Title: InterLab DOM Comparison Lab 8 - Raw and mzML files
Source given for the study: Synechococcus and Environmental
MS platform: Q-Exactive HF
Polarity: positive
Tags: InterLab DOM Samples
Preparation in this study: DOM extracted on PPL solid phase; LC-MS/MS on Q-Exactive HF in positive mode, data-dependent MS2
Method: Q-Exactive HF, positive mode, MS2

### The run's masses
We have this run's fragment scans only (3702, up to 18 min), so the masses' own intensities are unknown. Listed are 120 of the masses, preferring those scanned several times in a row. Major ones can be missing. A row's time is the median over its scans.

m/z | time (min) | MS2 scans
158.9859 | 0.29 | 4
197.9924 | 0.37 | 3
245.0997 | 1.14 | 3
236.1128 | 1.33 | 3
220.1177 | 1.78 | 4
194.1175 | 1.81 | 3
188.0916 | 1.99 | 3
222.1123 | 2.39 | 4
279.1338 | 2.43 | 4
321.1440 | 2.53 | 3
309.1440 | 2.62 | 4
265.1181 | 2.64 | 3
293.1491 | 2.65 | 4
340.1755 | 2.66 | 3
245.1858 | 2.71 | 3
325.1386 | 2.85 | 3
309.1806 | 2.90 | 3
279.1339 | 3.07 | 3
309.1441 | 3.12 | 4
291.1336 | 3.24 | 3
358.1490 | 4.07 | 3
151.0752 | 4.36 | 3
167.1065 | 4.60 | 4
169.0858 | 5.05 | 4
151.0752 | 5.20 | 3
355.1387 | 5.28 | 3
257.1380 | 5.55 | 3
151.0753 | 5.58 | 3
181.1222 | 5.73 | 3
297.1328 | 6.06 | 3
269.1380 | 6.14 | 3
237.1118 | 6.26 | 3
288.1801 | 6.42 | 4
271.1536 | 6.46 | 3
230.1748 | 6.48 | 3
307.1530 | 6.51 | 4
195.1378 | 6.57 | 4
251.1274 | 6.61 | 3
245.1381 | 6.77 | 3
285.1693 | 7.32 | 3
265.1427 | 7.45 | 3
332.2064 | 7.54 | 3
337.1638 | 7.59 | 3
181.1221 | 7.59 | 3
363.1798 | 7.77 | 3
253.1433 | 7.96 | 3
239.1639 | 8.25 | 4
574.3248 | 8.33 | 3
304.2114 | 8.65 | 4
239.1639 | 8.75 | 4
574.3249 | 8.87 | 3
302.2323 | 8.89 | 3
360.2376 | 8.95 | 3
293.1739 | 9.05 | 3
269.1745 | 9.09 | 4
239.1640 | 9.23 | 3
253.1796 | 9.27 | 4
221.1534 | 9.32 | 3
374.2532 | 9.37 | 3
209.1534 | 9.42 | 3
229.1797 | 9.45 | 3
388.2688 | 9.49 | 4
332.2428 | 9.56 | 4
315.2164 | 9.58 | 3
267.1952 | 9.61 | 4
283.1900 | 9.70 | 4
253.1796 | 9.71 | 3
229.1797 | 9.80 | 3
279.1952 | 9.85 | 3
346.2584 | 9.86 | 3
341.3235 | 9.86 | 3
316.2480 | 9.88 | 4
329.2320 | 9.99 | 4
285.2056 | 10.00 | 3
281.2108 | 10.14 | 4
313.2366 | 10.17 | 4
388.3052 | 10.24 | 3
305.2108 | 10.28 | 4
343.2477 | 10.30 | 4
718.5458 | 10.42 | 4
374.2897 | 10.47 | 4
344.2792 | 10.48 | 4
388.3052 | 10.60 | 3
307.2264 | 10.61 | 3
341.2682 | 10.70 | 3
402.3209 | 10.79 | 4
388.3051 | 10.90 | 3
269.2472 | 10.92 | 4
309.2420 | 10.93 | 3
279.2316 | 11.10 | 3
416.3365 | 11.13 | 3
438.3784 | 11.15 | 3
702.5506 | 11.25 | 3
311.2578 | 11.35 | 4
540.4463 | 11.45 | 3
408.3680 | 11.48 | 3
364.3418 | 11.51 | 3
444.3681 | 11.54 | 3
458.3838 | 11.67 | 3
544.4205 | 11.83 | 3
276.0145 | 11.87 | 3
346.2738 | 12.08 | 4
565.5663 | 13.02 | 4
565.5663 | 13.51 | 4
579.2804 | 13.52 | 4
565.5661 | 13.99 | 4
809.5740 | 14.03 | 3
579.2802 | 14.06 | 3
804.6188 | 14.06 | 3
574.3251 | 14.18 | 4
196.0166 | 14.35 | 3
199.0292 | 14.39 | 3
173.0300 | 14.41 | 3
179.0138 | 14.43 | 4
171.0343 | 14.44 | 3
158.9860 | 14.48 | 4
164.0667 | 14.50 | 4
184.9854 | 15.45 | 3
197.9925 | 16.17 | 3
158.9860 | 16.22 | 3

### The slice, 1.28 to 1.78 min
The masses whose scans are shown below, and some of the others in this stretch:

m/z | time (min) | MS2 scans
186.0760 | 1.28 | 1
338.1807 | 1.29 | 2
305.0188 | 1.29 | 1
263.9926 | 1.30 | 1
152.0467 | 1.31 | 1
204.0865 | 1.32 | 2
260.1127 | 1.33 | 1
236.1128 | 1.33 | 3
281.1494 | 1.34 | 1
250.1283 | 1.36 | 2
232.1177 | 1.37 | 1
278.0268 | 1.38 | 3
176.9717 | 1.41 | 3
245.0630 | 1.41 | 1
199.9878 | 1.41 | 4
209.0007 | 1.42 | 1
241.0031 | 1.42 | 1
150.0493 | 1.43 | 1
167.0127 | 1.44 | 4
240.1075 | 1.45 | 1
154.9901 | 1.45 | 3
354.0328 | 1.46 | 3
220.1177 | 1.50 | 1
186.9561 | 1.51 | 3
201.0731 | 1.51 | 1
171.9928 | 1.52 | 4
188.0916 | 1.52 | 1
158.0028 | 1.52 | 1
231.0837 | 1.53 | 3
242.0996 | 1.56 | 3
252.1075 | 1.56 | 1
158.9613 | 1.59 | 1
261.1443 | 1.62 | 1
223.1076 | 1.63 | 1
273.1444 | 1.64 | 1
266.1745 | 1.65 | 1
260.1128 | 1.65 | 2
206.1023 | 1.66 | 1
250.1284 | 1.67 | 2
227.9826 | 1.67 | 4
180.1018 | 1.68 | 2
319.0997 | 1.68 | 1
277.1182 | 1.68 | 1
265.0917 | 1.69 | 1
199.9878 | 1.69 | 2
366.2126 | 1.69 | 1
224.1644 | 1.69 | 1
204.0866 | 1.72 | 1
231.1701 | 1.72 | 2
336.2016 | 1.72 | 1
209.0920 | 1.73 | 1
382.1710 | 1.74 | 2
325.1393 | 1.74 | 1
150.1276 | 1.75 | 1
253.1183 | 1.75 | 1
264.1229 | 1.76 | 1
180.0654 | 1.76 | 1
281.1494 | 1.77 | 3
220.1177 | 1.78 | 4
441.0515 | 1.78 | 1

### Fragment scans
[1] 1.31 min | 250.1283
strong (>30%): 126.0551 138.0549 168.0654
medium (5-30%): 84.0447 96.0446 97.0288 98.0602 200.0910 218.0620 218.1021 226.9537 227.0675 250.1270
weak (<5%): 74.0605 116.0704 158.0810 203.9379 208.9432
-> C10H20NO6+; most likely C10H19NO6 as [M+H]+. No structure assigned. Estimated probability 0.95. Class: Organooxygen compounds.
Peak assignments: m/z 74.0605 C3H8NO+; m/z 84.0447 C4H6NO+; m/z 96.0446 C5H6NO+; m/z 97.0288 C5H5O2+; m/z 98.0602 C5H8NO+; m/z 116.0704 C5H10NO2+; m/z 126.0551 C6H8NO2+; m/z 138.0549 C7H8NO2+; m/z 158.0810 C7H12NO3+ (loss of C3H8O3); m/z 168.0654 C8H10NO3+; m/z 218.1021 C9H16NO5+ (loss of CH4O); m/z 250.1270 C10H20NO6+ (precursor)

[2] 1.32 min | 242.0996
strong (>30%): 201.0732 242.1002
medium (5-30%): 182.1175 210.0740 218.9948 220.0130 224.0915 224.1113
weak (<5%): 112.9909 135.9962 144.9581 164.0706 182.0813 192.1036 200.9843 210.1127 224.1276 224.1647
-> Composition C9H17NNaO5+; not identified further. Another ion of the same compound would help confirm this.

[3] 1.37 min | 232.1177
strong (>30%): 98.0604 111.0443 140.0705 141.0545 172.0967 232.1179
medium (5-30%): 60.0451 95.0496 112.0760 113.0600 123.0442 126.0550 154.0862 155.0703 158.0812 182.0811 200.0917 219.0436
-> Composition C10H18NO5+; not identified further. Another ion of the same compound would help confirm this. Estimated probability 0.94.
Peak assignments: m/z 60.0451 C2H6NO+; m/z 95.0496 C6H7O+; m/z 98.0604 C5H8NO+; m/z 111.0443 C6H7O2+; m/z 112.0760 C6H10NO+; m/z 113.0600 C6H9O2+; m/z 123.0442 C7H7O2+; m/z 126.0550 C6H8NO2+; m/z 140.0705 C7H10NO2+ (loss of C3H8O3); m/z 141.0545 C7H9O3+ (loss of C3H9NO2); m/z 154.0862 C8H12NO2+ (loss of C2H6O3); m/z 155.0703 C8H11O3+ (loss of C2H7NO2); m/z 158.0812 C7H12NO3+ (loss of C3H6O2); m/z 172.0967 C8H14NO3+ (loss of C2H4O2); m/z 182.0811 C9H12NO3+; m/z 200.0917 C9H14NO4+ (loss of CH4O); m/z 232.1179 C10H18NO5+ (precursor)

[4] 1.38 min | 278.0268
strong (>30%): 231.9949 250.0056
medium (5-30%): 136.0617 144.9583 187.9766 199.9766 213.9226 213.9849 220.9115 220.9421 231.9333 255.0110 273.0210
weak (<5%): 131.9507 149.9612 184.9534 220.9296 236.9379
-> Likely inorganic or metal-containing ion. Estimated probability 0.80.

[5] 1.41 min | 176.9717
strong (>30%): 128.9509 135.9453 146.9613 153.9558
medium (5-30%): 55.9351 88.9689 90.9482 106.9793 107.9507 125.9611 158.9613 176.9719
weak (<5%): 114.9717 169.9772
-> Likely inorganic or metal-containing ion. Estimated probability 0.80.

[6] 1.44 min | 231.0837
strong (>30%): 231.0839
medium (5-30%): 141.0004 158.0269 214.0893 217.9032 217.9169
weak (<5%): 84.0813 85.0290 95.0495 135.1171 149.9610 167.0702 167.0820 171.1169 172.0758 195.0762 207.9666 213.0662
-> Fragments with one fitting formula: 171.1169 C13H15+, 95.0495 C6H7O+. No confident formula. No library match.

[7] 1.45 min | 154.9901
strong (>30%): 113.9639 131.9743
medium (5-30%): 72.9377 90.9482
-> Likely inorganic or metal-containing ion. Estimated probability 0.80.

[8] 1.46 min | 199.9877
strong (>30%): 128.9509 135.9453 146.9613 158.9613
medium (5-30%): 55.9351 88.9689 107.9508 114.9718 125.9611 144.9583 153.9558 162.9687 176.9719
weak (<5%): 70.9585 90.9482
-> Likely inorganic or metal-containing ion. Estimated probability 0.80.

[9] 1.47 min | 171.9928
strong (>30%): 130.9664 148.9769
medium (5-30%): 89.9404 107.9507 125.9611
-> Likely inorganic or metal-containing ion. Estimated probability 0.80.

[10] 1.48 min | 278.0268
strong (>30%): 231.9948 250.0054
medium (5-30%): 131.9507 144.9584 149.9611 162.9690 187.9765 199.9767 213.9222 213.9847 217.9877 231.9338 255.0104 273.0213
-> Likely inorganic or metal-containing ion. Estimated probability 0.80.

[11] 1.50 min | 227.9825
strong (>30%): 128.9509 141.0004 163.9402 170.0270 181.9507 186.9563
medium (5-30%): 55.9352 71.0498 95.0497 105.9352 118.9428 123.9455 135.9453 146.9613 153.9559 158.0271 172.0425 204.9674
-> Likely inorganic or metal-containing ion. Estimated probability 0.80.

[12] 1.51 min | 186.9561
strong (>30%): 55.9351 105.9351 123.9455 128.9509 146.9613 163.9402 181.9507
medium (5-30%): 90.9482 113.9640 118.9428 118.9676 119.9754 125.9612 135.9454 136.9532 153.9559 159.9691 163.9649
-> Likely inorganic or metal-containing ion. Estimated probability 0.80.

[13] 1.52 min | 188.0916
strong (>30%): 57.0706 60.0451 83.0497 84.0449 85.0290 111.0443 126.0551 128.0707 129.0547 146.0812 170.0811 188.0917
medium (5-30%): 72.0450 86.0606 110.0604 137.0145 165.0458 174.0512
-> Composition C8H14NO4+; not identified further. Estimated probability 1.00. Class: Organooxygen compounds. Possibly formed in the source.
Peak assignments: m/z 57.0706 C4H9+; m/z 60.0451 C2H6NO+; m/z 72.0450 C3H6NO+; m/z 83.0497 C5H7O+; m/z 84.0449 C4H6NO+; m/z 85.0290 C4H5O2+; m/z 86.0606 C4H8NO+; m/z 110.0604 C6H8NO+ (loss of C2H6O3); m/z 111.0443 C6H7O2+ (loss of C2H7NO2); m/z 126.0551 C6H8NO2+ (loss of C2H6O2); m/z 128.0707 C6H10NO2+ (loss of C2H4O2); m/z 129.0547 C6H9O3+ (loss of C2H5NO); m/z 146.0812 C6H12NO3+ (loss of C2H2O); m/z 170.0811 C8H12NO3+ (loss of H2O); m/z 188.0917 C8H14NO4+ (precursor)

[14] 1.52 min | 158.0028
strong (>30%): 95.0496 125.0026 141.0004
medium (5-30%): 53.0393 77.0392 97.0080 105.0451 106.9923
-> Fragments with one fitting formula: 77.0392 C6H5+. No confident formula. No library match.

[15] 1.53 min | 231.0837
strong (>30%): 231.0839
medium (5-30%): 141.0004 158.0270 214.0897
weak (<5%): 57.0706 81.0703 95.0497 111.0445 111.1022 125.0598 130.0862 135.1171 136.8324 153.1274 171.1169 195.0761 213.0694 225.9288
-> Best ion formula, uncertain: C8H16NaO6+. This spectrum alone may not be enough to confirm it.

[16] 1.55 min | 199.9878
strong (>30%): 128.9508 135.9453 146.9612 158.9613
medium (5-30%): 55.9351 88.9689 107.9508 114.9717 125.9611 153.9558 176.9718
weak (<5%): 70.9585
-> Likely inorganic or metal-containing ion. Estimated probability 0.80.

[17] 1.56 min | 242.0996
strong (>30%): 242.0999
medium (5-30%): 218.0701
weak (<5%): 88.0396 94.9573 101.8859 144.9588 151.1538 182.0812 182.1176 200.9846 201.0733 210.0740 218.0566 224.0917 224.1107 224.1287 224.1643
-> Best ion formula, uncertain: C9H17NNaO5+. A better scan would help confirm this.

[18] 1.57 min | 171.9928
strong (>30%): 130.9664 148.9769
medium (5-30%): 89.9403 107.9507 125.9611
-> Likely inorganic or metal-containing ion. Estimated probability 0.80.

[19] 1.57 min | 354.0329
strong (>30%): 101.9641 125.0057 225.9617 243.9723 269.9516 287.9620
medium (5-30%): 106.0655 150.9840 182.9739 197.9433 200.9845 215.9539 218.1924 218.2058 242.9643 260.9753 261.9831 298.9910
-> Likely inorganic or metal-containing ion. Estimated probability 0.80.

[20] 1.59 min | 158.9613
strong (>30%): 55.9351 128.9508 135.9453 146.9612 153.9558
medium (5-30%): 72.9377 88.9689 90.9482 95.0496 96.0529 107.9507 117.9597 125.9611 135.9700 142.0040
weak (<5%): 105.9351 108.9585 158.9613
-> Likely inorganic or metal-containing ion. Estimated probability 0.80.

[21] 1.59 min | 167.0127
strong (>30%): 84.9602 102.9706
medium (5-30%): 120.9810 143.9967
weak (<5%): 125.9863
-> Likely inorganic or metal-containing ion. Estimated probability 0.80.

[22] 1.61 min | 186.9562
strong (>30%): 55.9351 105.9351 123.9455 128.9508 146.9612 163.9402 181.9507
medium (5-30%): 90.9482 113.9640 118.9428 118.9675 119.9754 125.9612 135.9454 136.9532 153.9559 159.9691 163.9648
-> Likely inorganic or metal-containing ion. Estimated probability 0.80.

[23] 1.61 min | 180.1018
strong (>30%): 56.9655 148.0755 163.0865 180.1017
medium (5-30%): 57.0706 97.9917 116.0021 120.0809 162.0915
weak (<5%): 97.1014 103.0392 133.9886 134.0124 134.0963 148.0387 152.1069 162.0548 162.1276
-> C10H14NO2+; most likely C10H13NO2 as [M+H]+. No structure assigned.

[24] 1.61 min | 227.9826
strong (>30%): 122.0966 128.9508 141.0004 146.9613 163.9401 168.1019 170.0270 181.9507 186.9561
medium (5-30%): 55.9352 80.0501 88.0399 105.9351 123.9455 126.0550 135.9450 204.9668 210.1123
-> Likely inorganic or metal-containing ion. Estimated probability 0.80.

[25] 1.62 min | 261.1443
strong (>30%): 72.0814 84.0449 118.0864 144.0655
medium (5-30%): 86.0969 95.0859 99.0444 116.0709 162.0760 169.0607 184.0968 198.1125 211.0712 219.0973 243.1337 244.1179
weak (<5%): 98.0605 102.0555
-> C11H21N2O5+; most likely C11H20N2O5 as [M+H]+. No structure assigned. Estimated probability 0.95. Class: Carboxylic acids and derivatives.
Possible structures for C11H20N2O5 [M+H]+ (probability): 12% COC(=O)C(N)CCC(=O)NC(C(=O)O)C(C)C (in silico); 88% something else
Peak assignments: m/z 72.0814 C4H10N+; m/z 84.0449 C4H6NO+; m/z 86.0969 C5H12N+; m/z 95.0859 C7H11+; m/z 98.0605 C5H8NO+; m/z 99.0444 C5H7O2+; m/z 102.0555 C4H8NO2+; m/z 116.0709 C5H10NO2+; m/z 118.0864 C5H12NO2+; m/z 144.0655 C6H10NO3+; m/z 162.0760 C6H12NO4+ (loss of C5H9NO); m/z 184.0968 C9H14NO3+ (loss of C2H7NO2); m/z 198.1125 C10H16NO3+ (loss of CH5NO2); m/z 219.0973 C8H15N2O5+ (loss of C3H6); m/z 243.1337 C11H19N2O4+ (loss of H2O); m/z 244.1179 C11H18NO5+ (loss of NH3)

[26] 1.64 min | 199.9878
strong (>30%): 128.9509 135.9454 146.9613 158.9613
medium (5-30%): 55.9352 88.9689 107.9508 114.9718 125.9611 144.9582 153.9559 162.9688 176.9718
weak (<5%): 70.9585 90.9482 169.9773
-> Likely inorganic or metal-containing ion. Estimated probability 0.80.

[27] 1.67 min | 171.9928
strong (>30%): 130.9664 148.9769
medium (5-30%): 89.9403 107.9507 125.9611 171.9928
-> Likely inorganic or metal-containing ion. Estimated probability 0.80.

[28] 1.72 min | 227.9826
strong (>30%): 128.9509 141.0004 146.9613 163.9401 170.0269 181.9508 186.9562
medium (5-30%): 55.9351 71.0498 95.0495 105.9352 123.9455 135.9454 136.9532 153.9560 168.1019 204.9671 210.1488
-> Likely inorganic or metal-containing ion. Estimated probability 0.80.

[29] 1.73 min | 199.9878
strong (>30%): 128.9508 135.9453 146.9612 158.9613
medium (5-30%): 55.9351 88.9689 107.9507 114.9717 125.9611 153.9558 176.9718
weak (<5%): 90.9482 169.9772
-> Likely inorganic or metal-containing ion. Estimated probability 0.80.

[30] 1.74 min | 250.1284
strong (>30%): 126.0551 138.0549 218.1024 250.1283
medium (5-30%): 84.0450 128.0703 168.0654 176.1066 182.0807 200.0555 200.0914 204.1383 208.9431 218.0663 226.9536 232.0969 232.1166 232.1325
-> C10H20NO6+; most likely C10H19NO6 as [M+H]+. No structure assigned. Estimated probability 0.84. Class: Organooxygen compounds.
Peak assignments: m/z 84.0450 C4H6NO+; m/z 126.0551 C6H8NO2+; m/z 128.0703 C6H10NO2+; m/z 138.0549 C7H8NO2+; m/z 168.0654 C8H10NO3+; m/z 182.0807 C9H12NO3+; m/z 200.0914 C9H14NO4+; m/z 218.1024 C9H16NO5+ (loss of CH4O); m/z 250.1283 C10H20NO6+ (precursor)

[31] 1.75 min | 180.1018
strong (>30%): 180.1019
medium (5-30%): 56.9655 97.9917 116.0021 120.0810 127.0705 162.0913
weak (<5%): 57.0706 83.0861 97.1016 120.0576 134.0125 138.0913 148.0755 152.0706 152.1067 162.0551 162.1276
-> C10H14NO2+; most likely C10H13NO2 as [M+H]+. No structure assigned.

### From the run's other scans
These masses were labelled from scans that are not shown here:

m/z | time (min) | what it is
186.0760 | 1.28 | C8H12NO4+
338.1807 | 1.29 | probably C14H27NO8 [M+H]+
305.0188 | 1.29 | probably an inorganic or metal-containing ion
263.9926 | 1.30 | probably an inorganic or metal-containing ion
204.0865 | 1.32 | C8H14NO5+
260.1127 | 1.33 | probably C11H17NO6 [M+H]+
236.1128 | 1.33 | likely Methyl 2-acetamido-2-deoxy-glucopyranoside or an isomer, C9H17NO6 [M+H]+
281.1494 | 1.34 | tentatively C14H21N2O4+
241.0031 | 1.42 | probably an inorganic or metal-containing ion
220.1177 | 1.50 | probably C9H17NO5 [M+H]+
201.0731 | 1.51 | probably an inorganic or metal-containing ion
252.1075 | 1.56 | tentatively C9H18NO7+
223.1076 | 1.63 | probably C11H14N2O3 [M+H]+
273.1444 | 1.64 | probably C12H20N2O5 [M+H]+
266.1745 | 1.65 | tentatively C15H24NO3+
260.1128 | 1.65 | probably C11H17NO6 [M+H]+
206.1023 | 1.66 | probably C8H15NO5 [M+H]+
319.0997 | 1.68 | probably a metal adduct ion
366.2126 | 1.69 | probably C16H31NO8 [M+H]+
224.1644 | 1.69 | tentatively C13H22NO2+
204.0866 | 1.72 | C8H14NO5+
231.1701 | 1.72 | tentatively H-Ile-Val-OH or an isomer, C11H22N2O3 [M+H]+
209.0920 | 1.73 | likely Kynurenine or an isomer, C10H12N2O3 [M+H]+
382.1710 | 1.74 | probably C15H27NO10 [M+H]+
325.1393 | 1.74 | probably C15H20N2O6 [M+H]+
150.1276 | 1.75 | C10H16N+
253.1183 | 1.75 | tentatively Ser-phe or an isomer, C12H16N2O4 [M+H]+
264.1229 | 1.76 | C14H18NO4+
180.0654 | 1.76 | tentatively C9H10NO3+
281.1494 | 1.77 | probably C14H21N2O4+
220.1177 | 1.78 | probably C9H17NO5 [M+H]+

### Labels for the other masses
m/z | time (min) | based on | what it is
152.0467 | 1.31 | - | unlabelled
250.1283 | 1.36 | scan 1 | probably C10H19NO6 [M+H]+
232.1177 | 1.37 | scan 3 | probably C10H18NO5+
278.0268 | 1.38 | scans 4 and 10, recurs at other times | probably an inorganic or metal-containing ion (perhaps background, or a peak's tail)
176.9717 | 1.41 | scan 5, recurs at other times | probably an inorganic or metal-containing ion (perhaps background, or a peak's tail)
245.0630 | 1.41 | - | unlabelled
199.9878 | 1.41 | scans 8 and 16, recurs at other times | probably an inorganic or metal-containing ion (perhaps background, or a peak's tail)
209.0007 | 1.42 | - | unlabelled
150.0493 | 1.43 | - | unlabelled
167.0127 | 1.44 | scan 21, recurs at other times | probably an inorganic or metal-containing ion (perhaps background, or a peak's tail)
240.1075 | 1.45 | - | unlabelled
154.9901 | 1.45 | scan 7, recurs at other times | probably an inorganic or metal-containing ion (perhaps background, or a peak's tail)
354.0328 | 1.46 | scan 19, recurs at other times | probably an inorganic or metal-containing ion (perhaps background, or a peak's tail)
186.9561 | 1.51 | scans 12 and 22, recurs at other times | probably an inorganic or metal-containing ion (perhaps background, or a peak's tail)
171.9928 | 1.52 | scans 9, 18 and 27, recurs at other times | probably an inorganic or metal-containing ion (perhaps background, or a peak's tail)
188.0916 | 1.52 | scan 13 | C8H14NO4+
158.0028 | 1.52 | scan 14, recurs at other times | unlabelled (perhaps background, or a peak's tail)
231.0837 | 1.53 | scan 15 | tentatively C8H16NaO6+
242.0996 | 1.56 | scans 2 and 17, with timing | probably [M+Na]+ of the molecule that gives 220.1177 (C9H17NO5)
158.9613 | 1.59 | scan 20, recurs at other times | probably an inorganic or metal-containing ion (perhaps background, or a peak's tail)
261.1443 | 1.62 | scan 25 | probably C11H20N2O5 [M+H]+
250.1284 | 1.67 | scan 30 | probably C10H19NO6 [M+H]+
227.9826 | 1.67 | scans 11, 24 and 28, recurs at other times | probably an inorganic or metal-containing ion (perhaps background, or a peak's tail)
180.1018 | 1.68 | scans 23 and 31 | probably C10H13NO2 [M+H]+
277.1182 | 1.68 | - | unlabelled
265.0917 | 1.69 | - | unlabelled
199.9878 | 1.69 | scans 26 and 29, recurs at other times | probably an inorganic or metal-containing ion (perhaps background, or a peak's tail)
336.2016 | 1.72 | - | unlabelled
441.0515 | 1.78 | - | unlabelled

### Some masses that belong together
- At 1.50 min, 2 masses probably come from one molecule, C9H17NO5: 220.1177 [M+H]+ and 242.0996 [M+Na]+.